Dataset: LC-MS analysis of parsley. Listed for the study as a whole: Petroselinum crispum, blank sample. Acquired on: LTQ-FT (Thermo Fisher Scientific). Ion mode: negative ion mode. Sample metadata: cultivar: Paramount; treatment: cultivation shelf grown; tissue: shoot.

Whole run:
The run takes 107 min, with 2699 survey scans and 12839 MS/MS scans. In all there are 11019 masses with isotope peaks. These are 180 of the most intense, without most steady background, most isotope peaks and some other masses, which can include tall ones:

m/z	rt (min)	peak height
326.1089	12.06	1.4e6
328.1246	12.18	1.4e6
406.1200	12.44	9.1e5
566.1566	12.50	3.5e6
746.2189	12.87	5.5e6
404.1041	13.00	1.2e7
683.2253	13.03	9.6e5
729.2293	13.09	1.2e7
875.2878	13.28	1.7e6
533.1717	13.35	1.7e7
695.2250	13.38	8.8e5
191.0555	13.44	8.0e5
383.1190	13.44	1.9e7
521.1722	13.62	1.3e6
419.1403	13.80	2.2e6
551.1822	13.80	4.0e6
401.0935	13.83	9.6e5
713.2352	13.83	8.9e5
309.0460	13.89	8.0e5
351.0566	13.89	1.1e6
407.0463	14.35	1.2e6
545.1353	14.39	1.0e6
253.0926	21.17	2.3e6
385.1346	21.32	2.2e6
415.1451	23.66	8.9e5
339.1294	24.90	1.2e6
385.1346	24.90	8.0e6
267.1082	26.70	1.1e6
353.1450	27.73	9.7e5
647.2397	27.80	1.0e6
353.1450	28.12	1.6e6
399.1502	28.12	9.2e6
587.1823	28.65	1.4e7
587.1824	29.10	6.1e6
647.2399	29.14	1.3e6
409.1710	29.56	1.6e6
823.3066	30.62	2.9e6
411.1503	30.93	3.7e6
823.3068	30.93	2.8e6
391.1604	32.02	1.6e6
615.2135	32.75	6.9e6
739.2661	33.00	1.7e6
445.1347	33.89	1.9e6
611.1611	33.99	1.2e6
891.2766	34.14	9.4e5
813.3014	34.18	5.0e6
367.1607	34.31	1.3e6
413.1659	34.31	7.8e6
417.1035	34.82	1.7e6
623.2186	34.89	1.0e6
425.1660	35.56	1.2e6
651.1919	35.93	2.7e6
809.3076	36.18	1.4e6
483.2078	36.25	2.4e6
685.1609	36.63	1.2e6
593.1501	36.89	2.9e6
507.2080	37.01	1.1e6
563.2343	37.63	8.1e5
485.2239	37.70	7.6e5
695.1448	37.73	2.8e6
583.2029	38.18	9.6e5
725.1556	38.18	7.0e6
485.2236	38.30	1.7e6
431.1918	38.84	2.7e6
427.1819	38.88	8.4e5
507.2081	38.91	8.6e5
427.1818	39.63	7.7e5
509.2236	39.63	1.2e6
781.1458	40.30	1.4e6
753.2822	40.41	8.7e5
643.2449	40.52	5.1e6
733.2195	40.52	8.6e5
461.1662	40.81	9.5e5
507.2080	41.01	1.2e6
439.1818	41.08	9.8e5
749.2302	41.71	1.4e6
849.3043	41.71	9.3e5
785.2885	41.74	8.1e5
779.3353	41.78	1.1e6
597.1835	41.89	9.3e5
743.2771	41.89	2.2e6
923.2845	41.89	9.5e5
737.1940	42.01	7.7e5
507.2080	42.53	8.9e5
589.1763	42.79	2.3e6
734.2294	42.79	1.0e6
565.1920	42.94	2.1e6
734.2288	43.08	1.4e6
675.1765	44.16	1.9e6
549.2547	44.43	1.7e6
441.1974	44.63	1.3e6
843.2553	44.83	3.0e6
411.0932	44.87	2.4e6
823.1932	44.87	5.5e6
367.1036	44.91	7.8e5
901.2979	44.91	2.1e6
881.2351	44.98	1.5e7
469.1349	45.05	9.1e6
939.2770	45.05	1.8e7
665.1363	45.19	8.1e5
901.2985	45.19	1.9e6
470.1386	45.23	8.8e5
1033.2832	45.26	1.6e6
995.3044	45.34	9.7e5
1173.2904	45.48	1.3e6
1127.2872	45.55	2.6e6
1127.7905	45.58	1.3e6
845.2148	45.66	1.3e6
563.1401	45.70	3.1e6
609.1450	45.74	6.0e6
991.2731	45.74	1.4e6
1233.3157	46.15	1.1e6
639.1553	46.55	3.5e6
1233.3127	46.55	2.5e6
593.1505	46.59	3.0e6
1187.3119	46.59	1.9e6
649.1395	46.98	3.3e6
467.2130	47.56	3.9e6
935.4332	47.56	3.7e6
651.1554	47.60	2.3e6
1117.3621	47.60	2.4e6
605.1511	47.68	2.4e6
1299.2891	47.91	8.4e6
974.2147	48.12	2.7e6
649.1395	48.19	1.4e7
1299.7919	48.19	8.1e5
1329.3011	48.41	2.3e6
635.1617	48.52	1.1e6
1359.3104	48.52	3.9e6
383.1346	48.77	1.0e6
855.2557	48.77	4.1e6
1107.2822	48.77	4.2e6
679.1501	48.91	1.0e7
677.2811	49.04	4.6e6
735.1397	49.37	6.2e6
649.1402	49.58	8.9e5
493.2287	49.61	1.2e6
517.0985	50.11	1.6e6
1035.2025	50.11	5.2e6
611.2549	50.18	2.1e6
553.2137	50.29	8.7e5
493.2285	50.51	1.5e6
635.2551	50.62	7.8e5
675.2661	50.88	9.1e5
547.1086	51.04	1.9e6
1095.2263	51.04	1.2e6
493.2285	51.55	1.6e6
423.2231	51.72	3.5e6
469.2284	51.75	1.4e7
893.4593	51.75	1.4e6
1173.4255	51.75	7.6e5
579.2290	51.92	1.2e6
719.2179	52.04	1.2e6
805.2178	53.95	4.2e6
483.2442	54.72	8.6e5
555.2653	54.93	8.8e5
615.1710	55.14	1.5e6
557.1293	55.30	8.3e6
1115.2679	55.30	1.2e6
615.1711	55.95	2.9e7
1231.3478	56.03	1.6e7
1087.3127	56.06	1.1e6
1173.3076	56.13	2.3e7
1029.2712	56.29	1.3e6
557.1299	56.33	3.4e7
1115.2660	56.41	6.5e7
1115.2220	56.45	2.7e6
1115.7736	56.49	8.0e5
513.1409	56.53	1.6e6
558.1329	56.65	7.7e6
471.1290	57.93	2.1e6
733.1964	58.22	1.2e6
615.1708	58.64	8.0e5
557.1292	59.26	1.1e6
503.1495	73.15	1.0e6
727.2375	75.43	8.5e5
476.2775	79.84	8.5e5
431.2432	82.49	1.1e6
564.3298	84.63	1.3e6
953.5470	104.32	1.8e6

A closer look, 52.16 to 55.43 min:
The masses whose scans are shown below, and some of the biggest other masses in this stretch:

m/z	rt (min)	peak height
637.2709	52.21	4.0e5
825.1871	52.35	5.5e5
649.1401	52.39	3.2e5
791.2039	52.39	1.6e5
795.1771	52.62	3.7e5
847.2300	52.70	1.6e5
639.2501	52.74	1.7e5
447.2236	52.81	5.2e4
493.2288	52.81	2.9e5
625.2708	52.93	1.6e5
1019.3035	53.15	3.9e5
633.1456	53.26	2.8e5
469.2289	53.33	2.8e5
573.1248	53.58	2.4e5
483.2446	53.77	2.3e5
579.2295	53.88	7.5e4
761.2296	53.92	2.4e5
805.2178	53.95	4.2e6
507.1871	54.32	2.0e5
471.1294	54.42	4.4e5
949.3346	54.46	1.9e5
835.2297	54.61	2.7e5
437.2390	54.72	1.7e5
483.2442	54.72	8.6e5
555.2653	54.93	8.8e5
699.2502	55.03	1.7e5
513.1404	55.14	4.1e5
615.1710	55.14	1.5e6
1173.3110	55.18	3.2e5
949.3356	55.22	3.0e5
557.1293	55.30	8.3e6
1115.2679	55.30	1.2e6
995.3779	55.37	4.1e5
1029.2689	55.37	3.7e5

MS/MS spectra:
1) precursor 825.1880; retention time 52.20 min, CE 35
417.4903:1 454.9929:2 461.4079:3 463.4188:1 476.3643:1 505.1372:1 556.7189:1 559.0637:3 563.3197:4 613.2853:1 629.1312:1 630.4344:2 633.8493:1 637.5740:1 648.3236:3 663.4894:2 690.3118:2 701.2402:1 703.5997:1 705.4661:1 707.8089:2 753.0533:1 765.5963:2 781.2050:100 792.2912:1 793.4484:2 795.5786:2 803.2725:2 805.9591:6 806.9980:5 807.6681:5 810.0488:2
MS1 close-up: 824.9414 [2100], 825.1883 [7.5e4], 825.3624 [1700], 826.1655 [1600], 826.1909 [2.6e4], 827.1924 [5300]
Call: Ion formula probably C39H37O20-.

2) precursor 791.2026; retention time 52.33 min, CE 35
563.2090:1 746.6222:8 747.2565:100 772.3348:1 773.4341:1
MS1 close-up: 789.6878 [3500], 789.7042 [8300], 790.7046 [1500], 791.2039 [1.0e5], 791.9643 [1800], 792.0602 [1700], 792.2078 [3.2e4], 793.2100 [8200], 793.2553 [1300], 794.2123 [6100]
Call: Ion formula probably C36H39O20-. A better scan would help confirm this. Some main peaks are unassigned, so the spectrum may be mixed.

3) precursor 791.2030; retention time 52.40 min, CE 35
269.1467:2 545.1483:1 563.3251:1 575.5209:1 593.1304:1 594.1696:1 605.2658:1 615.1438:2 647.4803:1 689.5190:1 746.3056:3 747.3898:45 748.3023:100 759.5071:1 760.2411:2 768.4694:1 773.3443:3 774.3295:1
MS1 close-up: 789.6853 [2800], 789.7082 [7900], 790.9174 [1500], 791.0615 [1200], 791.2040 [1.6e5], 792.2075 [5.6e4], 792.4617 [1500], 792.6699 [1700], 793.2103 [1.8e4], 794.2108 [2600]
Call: Ion formula probably C36H39O20-. A better scan would help confirm this. Some main peaks are unassigned, so the spectrum may be mixed.

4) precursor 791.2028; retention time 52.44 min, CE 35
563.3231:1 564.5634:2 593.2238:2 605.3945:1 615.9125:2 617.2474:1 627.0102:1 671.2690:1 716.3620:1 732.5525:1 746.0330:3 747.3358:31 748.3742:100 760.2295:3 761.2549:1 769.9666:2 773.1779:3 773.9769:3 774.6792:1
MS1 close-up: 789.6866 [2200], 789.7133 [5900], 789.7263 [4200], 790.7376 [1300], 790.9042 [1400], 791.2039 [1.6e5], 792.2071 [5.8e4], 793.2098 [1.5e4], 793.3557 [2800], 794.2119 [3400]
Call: Ion formula probably C36H39O20-. A better scan would help confirm this. Some main peaks are unassigned, so the spectrum may be mixed.

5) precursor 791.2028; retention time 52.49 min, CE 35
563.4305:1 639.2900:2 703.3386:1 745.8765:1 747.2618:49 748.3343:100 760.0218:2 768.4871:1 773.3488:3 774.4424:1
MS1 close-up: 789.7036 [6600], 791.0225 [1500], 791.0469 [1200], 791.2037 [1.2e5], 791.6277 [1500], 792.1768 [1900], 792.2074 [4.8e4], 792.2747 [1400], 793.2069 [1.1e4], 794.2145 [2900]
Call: Ion formula probably C36H39O20-. A better scan would help confirm this. Some main peaks are unassigned, so the spectrum may be mixed.

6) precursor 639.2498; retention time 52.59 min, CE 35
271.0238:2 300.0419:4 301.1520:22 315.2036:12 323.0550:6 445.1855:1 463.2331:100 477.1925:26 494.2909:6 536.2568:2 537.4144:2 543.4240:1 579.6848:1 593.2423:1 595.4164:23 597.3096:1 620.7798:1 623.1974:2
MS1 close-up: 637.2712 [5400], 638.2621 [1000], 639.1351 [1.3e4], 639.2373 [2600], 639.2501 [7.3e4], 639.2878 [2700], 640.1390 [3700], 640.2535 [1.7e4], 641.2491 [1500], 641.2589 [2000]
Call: Formula C35H39F3N2O4S ([M-H]-), rings plus double bonds: 16. No structure assigned.

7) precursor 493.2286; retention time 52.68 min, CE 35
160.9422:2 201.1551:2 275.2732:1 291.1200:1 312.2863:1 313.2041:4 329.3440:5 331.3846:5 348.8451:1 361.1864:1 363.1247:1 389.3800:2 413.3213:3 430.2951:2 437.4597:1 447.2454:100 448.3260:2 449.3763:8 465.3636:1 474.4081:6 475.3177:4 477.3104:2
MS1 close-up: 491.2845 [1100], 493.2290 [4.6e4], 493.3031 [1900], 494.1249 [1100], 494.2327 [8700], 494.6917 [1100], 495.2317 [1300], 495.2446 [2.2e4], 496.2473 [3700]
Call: Composition C22H37O12-; not identified further. A better scan would help confirm this. Some main peaks are unassigned, so the spectrum may be mixed.

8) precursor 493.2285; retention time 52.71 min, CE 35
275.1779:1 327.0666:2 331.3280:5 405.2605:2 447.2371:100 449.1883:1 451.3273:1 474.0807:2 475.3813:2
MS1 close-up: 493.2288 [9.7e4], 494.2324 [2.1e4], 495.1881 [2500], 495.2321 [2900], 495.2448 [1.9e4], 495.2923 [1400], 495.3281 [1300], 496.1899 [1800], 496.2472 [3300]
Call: Composition C22H37O12-; not identified further. A better scan would help confirm this. Some main peaks are unassigned, so the spectrum may be mixed.

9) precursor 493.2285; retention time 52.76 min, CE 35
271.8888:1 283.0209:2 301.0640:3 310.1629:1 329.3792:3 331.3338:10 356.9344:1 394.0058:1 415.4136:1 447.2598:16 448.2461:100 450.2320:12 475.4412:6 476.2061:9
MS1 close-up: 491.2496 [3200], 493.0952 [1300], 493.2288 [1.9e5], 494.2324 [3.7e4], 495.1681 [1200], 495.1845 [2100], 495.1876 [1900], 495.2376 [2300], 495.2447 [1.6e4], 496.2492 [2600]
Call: Composition C22H37O12-; not identified further. A better scan would help confirm this. Some main peaks are unassigned, so the spectrum may be mixed.

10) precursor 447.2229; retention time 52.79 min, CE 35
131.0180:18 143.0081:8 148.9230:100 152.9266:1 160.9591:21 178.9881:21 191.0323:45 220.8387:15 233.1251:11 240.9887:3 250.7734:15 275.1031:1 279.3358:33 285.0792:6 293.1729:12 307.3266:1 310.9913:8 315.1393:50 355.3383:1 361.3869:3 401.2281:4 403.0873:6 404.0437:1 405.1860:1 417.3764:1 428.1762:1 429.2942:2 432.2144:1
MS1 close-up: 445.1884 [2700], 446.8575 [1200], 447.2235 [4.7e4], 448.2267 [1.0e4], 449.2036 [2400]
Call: Ion formula probably C21H35O10-. A better scan would help confirm this. Some main peaks are unassigned, so the spectrum may be mixed.

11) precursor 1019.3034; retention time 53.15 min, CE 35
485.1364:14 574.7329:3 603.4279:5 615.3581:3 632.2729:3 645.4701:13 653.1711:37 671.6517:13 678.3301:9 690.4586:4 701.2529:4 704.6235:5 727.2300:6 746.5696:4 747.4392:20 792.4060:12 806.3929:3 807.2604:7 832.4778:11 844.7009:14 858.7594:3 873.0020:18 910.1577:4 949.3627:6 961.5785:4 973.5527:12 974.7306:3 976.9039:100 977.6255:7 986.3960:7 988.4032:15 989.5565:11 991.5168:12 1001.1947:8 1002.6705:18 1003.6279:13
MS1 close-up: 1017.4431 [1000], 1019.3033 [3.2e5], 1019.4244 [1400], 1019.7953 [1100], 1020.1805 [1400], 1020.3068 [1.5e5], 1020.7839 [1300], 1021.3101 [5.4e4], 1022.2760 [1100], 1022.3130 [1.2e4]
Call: Ion formula probably C47H55O25-. Some main peaks are unassigned, so the spectrum may be mixed.

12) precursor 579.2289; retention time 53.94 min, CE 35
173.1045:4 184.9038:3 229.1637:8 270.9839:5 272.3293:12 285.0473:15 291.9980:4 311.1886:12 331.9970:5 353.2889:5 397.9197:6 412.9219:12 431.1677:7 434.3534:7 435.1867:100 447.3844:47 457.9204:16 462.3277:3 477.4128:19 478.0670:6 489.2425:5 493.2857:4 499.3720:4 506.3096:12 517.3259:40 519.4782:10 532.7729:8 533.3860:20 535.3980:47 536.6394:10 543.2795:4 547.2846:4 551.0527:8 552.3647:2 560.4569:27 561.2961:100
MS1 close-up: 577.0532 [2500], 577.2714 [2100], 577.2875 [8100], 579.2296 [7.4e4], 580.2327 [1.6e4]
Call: Ion formula probably C25H39O15-. Some main peaks are unassigned, so the spectrum may be mixed.

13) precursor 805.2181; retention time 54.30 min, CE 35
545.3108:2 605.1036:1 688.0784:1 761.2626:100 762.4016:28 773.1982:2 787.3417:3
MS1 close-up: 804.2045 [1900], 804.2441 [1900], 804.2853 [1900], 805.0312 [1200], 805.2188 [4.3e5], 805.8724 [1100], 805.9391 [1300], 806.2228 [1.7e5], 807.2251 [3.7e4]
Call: Ion formula probably C37H41O20-. A better scan would help confirm this. Some main peaks are unassigned, so the spectrum may be mixed.

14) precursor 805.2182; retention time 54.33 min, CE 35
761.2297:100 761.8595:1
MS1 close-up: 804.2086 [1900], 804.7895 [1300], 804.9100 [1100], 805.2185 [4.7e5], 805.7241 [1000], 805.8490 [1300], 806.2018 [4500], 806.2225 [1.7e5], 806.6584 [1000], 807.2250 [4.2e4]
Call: Ion formula probably C37H41O20-. Confidence 0.72.
Annotated peaks: 761.2297 C36H41O18- (loss of CO2)

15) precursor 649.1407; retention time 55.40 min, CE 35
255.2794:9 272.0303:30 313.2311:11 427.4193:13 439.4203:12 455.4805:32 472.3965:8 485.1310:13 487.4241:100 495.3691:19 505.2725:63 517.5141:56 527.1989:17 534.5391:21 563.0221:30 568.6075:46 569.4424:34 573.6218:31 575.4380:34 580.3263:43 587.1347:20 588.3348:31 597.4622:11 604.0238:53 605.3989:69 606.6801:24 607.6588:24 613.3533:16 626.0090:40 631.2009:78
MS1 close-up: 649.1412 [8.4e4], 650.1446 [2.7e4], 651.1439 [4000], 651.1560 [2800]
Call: Ion formula probably C29H29O17-. Some main peaks are unassigned, so the spectrum may be mixed.

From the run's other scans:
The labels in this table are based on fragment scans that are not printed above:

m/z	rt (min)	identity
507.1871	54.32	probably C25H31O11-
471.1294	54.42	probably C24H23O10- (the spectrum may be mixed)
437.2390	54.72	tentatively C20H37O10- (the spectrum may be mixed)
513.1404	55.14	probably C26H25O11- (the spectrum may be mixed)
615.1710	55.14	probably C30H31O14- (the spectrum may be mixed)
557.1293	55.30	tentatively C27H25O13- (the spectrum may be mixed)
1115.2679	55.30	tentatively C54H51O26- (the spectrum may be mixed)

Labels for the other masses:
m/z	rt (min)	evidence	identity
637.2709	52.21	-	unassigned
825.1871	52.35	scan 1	tentatively C39H37O20-
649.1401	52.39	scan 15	tentatively C29H29O17- (the spectrum may be mixed)
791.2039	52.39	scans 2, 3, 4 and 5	tentatively C36H39O20- (the spectrum may be mixed)
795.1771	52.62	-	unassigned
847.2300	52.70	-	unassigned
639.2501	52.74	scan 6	probably C35H39F3N2O4S [M-H]-
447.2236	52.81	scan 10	tentatively C21H35O10- (the spectrum may be mixed)
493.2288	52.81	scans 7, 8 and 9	probably C22H37O12- (the spectrum may be mixed)
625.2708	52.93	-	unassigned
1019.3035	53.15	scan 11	tentatively C47H55O25- (the spectrum may be mixed)
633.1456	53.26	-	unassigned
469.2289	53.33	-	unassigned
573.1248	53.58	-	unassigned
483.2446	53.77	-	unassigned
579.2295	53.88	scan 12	tentatively C25H39O15- (the spectrum may be mixed)
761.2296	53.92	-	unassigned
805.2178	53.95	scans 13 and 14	tentatively C37H41O20- (the spectrum may be mixed)
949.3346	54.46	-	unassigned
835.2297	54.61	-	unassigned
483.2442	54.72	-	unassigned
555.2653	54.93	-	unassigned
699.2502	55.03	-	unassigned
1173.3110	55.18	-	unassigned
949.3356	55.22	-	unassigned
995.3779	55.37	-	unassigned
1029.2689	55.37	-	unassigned